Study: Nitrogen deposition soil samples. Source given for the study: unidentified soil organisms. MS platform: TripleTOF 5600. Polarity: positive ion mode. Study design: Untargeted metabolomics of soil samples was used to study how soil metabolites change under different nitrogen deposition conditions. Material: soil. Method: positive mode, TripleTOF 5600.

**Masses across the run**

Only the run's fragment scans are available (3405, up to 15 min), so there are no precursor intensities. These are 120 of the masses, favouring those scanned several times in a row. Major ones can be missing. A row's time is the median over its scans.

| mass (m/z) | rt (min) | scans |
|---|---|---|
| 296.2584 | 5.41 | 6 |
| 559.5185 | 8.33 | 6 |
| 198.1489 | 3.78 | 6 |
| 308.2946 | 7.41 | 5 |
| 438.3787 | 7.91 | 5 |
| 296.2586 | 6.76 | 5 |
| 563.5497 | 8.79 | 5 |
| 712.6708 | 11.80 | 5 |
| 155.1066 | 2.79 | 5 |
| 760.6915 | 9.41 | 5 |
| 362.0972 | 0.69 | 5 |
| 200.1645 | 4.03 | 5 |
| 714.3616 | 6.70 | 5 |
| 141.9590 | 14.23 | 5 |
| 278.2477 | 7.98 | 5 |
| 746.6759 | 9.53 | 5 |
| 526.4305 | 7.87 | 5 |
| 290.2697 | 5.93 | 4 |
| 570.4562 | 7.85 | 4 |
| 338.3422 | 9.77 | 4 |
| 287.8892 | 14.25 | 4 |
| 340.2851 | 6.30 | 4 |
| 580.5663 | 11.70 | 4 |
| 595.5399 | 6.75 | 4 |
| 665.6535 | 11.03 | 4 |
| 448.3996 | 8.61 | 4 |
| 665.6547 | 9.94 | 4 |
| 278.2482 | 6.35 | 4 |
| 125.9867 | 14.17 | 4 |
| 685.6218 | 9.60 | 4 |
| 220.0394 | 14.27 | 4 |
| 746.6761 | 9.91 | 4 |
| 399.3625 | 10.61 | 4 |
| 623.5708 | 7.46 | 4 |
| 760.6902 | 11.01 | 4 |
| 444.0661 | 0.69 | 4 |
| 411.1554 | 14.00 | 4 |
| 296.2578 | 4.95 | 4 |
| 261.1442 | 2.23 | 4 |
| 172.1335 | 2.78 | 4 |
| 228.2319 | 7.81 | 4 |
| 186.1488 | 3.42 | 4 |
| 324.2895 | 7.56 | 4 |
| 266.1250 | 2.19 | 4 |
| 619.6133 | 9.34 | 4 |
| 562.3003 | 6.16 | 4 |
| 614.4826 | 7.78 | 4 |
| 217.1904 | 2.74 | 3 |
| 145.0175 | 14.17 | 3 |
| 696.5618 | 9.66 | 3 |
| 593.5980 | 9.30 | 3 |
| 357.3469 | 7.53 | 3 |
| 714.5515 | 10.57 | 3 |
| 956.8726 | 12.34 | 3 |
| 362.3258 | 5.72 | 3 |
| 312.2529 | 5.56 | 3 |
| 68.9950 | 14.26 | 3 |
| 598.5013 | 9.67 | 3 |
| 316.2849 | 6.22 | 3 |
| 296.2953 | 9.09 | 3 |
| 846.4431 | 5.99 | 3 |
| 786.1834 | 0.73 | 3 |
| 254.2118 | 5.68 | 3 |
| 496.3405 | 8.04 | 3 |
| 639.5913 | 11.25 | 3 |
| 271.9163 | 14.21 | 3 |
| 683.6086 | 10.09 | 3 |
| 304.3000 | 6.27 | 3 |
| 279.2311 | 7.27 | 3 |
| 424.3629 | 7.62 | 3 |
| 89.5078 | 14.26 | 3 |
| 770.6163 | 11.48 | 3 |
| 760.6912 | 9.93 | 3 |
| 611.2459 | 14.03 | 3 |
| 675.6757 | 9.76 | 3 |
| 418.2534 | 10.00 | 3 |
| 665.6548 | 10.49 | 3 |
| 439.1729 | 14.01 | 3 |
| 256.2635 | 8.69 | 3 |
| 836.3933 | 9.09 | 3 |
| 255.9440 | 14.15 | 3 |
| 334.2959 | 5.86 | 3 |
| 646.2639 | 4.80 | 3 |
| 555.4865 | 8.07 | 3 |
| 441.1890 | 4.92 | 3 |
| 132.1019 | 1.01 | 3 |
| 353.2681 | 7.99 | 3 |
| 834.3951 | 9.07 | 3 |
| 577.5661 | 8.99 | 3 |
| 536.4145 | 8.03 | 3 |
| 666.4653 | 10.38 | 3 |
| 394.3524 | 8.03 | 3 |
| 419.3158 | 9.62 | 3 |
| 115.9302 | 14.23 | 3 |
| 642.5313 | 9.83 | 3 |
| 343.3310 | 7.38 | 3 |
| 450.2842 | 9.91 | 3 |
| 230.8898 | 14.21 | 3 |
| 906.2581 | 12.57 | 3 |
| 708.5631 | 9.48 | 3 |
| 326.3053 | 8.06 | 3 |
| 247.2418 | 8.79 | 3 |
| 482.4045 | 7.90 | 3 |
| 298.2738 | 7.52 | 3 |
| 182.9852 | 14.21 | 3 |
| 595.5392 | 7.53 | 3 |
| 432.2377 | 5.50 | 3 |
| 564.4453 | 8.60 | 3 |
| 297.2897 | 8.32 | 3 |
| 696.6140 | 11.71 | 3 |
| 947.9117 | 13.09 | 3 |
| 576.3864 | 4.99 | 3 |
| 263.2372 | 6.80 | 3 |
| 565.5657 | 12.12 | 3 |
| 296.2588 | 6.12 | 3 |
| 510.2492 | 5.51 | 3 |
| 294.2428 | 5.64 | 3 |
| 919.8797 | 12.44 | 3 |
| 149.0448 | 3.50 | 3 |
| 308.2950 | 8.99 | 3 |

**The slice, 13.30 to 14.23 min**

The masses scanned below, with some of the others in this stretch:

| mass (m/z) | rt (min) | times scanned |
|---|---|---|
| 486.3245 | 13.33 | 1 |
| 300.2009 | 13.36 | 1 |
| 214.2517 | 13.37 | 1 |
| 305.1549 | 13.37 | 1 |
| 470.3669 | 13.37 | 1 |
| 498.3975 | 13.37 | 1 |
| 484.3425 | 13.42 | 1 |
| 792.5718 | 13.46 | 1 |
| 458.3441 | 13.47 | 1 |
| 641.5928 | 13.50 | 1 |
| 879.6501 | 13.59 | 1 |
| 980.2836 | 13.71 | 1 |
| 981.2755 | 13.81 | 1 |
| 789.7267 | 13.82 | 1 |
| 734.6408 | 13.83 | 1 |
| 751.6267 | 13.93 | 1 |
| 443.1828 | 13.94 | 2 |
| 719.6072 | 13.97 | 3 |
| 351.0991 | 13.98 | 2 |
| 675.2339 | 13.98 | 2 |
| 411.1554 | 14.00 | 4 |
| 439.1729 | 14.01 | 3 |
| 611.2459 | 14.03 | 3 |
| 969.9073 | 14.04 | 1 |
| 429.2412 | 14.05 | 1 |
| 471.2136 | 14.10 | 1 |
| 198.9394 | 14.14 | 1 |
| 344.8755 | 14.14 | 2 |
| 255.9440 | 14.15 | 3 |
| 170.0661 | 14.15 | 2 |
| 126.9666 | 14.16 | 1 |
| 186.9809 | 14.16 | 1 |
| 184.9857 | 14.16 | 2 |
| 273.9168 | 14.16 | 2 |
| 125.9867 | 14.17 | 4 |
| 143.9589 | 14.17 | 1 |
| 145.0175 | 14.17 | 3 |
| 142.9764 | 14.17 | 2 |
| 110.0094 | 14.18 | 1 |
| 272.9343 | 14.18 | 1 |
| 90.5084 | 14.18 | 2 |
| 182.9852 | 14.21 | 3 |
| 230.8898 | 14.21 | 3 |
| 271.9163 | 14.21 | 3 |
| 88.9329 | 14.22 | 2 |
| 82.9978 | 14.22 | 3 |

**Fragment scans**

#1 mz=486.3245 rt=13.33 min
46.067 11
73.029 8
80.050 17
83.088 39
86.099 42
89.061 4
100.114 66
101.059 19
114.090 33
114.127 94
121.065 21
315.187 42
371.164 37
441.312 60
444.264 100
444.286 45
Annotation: Ion formula probably C22H48NO10+. This ion alone may not settle the call.

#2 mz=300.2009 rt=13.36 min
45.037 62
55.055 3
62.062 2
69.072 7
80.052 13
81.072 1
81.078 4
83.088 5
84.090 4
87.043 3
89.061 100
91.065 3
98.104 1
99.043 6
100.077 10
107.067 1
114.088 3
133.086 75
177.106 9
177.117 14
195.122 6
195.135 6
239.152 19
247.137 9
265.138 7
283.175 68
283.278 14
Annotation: Likely Hexaethylene glycol, OCCOCCOCCOCCOCCOCCO or a close isomer (C12H26O7, [M+NH4]+). Estimated probability 0.79.
Fragment ions: 89.061 = C4H9O2+; 99.043 = C5H7O2+; 133.086 = C6H13O3+; 195.122 = C8H19O5+; 283.175 = C12H27O7+
Candidates for C12H26O7 [M+NH4]+, with the chance of each: Hexaethylene glycol, OCCOCCOCCOCCOCCOCCO, p=0.42; not listed, p=0.58

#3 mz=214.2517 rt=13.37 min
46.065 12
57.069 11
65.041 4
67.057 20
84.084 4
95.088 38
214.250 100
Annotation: Small ions: 57.069 C4H9+, 46.065 C2H8N+.

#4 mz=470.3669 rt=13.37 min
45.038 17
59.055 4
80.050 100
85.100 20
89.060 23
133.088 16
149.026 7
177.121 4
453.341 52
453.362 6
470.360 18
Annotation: Losses from the precursor: NH3 to 453.341. Small ions: 89.060 C4H9O2+, 80.050 C5H6N+. Commonly read as 89.060 (polyethylene glycol unit), though other structures fit.

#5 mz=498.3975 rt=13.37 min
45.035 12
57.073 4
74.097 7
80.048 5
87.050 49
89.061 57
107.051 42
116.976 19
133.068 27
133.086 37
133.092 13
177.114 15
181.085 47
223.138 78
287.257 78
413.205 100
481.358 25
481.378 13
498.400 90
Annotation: Small ions: 89.061 C4H9O2+, 74.097 C4H12N+, 45.035 C2H5O+. Commonly read as 89.061 (polyethylene glycol unit), though other structures fit.

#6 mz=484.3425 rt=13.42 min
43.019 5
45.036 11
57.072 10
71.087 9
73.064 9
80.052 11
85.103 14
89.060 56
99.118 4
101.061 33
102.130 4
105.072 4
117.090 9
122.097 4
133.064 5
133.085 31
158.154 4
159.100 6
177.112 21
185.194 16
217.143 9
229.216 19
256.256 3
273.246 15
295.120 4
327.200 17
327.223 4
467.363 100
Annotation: Small ions: 101.061 C5H9O2+, 89.060 C4H9O2+. Commonly read as 89.060 (polyethylene glycol unit), though other structures fit.

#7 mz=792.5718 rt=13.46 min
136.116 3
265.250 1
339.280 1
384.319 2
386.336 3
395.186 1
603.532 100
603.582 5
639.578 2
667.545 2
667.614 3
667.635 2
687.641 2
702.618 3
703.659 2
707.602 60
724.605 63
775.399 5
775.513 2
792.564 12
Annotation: Lipid: PG 36:2 (C42H79O10P, [M+NH4]+).
Fragment ions: 603.532 = C39H71O4+; 603.582 = C37H80O3P+

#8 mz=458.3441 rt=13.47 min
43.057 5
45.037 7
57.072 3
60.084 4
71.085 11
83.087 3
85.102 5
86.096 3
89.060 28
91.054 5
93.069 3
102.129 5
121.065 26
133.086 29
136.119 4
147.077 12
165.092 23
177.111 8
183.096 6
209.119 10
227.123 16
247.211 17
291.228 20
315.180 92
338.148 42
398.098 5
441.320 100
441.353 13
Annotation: Tentatively CCCCCCC(C)(C)c1ccc(OCCOCCOCCOCCOCCO)cc1 or a related isomer (C25H44O6, [M+NH4]+). Estimated probability 0.52. Likely class: Benzene and substituted derivatives.
Fragment ions: 71.085 = C5H11+; 85.102 = C6H13+; 91.054 = C7H7+; 121.065 = C8H9O+; 165.092 = C10H13O2+; 315.180 = C16H27O6+; 441.320 = C25H45O6+
Candidates for C25H44O6 [M+NH4]+, with the chance of each: CCCCCCC(C)(C)c1ccc(OCCOCCOCCOCCOCCO)cc1, p=0.30; CCCCCCCCCc1ccc(OCCOCCOCCOCCOCCO)cc1, p=0.06; CCC(C)CCC(CC)c1ccc(OCCOCCOCCOCCOCCO)cc1, p=0.04; CCCCCC(C)(CC)c1ccc(OCCOCCOCCOCCOCCO)cc1, p=0.04; not listed, p=0.56

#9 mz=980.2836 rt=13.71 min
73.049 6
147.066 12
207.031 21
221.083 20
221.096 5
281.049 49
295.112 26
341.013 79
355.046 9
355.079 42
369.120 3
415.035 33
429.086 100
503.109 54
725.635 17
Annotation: Reads as siloxane background ion. Estimated probability 0.95.

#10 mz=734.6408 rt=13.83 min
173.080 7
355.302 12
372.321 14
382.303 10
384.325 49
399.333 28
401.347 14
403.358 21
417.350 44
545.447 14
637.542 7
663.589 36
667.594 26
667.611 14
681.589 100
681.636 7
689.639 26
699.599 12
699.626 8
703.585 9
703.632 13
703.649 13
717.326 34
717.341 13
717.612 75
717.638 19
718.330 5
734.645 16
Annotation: Ranked ion formulas (unconfirmed): C44H84N3O5+ 0.22. Losses from the precursor: NH3 to 717.612, H2O + NH3 to 699.599.

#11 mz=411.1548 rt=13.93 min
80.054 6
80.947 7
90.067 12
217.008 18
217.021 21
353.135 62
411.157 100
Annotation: Ranked ion formulas (unconfirmed): C14H27N4O8S+ 0.09.

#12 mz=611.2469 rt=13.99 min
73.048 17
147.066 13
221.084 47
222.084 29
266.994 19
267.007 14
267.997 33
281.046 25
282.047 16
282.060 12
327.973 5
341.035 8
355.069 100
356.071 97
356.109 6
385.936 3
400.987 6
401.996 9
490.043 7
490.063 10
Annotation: Reads as siloxane background ion. Estimated probability 0.95.

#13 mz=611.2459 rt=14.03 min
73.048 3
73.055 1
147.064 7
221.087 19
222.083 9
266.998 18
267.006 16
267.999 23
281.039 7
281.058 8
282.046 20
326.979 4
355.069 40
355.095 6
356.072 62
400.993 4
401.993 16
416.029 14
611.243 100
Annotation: Reads as siloxane background ion. Estimated probability 0.95.

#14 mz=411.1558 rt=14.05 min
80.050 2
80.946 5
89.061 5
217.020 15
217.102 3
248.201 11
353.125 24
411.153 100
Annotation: Small ions: 89.061 C4H9O2+, 80.050 C5H6N+. Commonly read as 89.061 (polyethylene glycol unit), though other structures fit.

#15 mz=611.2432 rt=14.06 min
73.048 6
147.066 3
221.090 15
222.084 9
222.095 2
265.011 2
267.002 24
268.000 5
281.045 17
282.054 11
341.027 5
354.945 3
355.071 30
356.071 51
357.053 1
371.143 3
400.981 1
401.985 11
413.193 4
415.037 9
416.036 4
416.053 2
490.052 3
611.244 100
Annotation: Reads as siloxane background ion. Estimated probability 0.95.

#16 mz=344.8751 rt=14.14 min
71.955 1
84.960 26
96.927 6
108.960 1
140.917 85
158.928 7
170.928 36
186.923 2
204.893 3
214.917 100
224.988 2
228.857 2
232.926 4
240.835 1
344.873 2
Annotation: Reads as inorganic or metal-containing ion. Estimated probability 0.80.

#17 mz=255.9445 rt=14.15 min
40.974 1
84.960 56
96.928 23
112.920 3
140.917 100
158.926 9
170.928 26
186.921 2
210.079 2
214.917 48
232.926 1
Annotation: Reads as inorganic or metal-containing ion. Estimated probability 0.80.

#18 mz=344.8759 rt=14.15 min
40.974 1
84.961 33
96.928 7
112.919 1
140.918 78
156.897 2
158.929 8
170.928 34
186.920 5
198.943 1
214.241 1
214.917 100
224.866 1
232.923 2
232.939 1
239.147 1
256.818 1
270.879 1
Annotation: Reads as inorganic or metal-containing ion. Estimated probability 0.80.

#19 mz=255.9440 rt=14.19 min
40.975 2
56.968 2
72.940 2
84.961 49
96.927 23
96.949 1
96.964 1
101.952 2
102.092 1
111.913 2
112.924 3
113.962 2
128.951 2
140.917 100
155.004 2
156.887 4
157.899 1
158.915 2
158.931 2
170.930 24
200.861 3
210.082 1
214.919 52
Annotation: Reads as inorganic or metal-containing ion. Estimated probability 0.80.

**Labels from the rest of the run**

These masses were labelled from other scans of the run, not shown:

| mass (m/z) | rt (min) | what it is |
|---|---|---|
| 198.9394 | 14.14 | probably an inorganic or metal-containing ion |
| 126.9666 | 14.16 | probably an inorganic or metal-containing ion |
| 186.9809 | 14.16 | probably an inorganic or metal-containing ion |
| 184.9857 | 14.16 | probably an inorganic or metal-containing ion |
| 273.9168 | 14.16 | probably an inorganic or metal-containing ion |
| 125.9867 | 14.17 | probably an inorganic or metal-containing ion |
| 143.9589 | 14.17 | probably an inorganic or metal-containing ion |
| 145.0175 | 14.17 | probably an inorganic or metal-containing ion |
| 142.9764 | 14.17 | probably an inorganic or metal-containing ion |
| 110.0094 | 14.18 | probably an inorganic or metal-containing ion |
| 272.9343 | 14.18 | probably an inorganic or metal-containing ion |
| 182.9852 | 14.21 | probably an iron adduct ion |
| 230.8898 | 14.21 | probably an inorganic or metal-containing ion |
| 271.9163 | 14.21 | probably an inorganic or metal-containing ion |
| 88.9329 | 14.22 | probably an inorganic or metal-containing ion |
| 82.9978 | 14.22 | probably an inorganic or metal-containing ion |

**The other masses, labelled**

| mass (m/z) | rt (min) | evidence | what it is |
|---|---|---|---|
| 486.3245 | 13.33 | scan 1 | tentatively C22H48NO10+ |
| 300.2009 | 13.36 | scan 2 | likely Hexaethylene glycol or an isomer, C12H26O7 [M+NH4]+, usually a lab contaminant |
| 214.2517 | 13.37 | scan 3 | not assigned |
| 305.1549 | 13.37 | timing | probably [M+Na]+ of the molecule that gives 300.2009 (likely Hexaethylene glycol or an isomer), usually a lab contaminant |
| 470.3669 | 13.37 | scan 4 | not assigned |
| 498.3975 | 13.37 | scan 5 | not assigned |
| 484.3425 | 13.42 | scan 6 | not assigned |
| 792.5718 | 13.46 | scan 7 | PG 36:2 or its isomer BMP, C42H79O10P [M+NH4]+ |
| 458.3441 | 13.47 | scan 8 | tentatively CCCCCCC(C)(C)c1ccc(OCCOCCOCCOCCOCCO)cc1 or an isomer, C25H44O6 [M+NH4]+, usually a lab contaminant |
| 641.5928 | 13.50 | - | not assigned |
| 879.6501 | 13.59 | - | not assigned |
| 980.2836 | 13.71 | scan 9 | probably a siloxane background ion |
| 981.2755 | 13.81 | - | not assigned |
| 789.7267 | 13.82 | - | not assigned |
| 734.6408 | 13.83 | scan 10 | not assigned |
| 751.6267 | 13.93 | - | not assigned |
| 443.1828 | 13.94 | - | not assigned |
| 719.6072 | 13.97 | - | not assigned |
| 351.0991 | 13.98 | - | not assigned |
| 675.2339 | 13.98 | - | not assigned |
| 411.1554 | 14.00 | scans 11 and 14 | not assigned |
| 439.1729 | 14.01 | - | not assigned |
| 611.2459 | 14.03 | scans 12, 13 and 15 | probably a siloxane background ion |
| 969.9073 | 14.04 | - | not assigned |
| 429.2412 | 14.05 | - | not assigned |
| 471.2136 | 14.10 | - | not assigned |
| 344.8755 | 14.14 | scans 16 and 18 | probably an inorganic or metal-containing ion |
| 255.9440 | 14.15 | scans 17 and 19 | probably an inorganic or metal-containing ion |
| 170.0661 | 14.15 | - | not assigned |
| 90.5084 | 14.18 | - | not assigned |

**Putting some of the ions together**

- At 13.36 min, 2 masses probably come from one molecule, likely Hexaethylene glycol or an isomer (C12H26O7), usually a lab contaminant: 300.2009 [M+NH4]+ and 305.1549 [M+Na]+.